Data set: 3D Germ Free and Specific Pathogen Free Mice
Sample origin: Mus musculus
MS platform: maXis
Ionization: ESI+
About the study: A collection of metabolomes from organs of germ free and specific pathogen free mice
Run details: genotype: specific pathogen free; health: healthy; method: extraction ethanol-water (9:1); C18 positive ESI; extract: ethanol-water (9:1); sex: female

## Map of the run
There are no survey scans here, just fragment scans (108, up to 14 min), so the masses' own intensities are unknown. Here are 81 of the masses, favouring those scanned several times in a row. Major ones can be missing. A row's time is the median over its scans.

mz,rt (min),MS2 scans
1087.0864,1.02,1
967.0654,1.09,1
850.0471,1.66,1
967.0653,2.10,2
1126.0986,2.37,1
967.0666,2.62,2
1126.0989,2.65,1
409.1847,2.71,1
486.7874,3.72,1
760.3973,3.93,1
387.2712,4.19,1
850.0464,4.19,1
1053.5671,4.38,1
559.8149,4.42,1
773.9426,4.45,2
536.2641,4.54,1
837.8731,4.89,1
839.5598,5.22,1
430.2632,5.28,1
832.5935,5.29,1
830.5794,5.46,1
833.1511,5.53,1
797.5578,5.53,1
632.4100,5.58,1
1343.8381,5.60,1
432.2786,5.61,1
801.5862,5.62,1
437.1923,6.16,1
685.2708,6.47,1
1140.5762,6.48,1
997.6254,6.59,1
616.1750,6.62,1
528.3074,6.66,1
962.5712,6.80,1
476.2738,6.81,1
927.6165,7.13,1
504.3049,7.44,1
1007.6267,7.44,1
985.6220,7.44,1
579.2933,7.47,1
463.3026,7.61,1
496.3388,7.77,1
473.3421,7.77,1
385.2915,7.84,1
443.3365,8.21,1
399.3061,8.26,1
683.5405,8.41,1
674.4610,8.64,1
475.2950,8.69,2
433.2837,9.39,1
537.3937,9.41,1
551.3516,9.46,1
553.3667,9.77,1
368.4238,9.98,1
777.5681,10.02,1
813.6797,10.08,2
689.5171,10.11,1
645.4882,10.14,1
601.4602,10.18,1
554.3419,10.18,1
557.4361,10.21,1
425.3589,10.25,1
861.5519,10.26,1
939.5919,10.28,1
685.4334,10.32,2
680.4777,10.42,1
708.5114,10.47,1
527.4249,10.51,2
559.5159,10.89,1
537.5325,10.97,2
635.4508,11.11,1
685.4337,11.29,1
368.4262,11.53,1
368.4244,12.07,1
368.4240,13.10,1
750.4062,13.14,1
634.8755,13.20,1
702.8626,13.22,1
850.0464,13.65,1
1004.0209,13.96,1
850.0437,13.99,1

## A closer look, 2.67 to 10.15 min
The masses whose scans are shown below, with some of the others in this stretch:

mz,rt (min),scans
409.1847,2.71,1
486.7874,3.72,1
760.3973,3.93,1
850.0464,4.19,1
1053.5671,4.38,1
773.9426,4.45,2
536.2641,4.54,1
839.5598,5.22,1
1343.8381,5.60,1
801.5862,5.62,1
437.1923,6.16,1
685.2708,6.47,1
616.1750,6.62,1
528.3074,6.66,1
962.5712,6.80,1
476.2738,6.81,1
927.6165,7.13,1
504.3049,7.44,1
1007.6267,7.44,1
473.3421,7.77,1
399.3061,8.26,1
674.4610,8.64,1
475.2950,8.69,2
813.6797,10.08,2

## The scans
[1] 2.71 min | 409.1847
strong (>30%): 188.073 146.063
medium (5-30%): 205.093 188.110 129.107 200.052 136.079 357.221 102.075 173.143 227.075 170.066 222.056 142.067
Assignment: Best ion formula, uncertain: C19H30NaO8+. The call may need more than this one scan. Much of the strong signal is not assigned to this ion.

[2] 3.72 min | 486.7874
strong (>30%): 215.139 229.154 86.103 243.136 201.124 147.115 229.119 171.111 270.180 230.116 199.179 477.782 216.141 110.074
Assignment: No formula scored well. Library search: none.

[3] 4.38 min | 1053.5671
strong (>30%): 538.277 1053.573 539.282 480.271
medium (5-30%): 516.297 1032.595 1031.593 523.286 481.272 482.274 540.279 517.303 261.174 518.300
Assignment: Ion formula C52H90N2NaO14S2+; adduct and structure open. A better scan would help confirm this. Much of the strong signal is not assigned to this ion.

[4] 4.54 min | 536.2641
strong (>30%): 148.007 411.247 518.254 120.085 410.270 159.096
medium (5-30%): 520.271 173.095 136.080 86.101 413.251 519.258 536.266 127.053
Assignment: Ion formula C26H43NNaO7S+; adduct and structure open. Estimated probability 0.91.
Assigned peaks: m/z 536.266 C26H43NNaO7S+ precursor; m/z 518.254 C26H41NNaO6S+ (loss of H2O); m/z 173.095 C12H13O+; m/z 148.007 C4H6NO3S+; m/z 120.085 C5H14NS+

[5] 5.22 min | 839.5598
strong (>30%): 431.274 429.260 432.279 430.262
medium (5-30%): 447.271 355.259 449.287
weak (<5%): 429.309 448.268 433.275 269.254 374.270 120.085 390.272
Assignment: Ion formula C48H80NaO10+; adduct and structure open. Estimated probability 1.00.
Assigned peaks: m/z 355.259 C22H36NaO2+

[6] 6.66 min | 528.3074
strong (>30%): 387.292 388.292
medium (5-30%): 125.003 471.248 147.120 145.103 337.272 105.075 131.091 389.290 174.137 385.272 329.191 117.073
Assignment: Fragments are those of a lysophosphatidylethanolamine. Mass fits LPE 22:5, C27H46NO7P, as [M+H]+.
Assigned peaks: m/z 471.248 C24H40O7P+ (loss of C3H7N); m/z 387.292 C25H39O3+; m/z 337.272 C21H37O3+

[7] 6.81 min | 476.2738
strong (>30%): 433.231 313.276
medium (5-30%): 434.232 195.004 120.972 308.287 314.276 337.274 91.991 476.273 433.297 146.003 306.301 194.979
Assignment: Ion formula C21H44NNaO7P+; adduct and structure open. Estimated probability 0.98.
Assigned peaks: m/z 476.273 C21H44NNaO7P+ precursor; m/z 433.231 C19H39NaO7P+ (loss of C2H5N)

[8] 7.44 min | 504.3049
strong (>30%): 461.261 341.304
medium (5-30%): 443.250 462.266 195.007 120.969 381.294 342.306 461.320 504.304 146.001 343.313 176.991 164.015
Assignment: Level 3: C23H48NO7P | [M+Na]+ | LPE 18:0 or isomer.
Assigned peaks: m/z 504.304 C23H48NNaO7P+ precursor; m/z 461.261 C21H43NaO7P+ (loss of C2H5N); m/z 341.304 C21H41O3+; m/z 120.969 C2H2O4P+

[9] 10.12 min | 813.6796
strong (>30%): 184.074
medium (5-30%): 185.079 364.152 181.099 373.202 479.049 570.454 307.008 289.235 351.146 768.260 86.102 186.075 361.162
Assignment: sphingomyelin; SM 42:2;O2; C47H93N2O6P; [M+H]+.
Assigned peaks: m/z 184.074 C5H15NO4P+; m/z 181.099 C7H18O3P+

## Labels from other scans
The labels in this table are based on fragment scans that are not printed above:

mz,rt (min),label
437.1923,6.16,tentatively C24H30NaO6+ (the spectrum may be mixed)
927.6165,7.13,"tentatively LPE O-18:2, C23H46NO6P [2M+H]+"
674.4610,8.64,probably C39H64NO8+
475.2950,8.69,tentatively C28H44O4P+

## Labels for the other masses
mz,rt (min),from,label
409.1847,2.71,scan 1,tentatively C19H30NaO8+ (the spectrum may be mixed)
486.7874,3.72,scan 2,not assigned
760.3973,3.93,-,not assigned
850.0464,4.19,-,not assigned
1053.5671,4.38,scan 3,probably C52H90N2NaO14S2+ (the spectrum may be mixed)
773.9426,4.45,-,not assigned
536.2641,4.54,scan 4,C26H43NNaO7S+
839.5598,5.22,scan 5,C48H80NaO10+
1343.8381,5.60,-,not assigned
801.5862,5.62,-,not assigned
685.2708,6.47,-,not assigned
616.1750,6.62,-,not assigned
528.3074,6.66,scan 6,"LPE 22:5, C27H46NO7P [M+H]+"
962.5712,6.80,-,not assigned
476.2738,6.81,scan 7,C21H44NNaO7P+
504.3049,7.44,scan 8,"tentatively LPE 18:0 or an isomer, C23H48NO7P [M+Na]+"
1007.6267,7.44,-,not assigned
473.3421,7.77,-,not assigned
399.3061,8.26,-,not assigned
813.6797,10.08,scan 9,"SM 42:2;O2, C47H93N2O6P [M+H]+"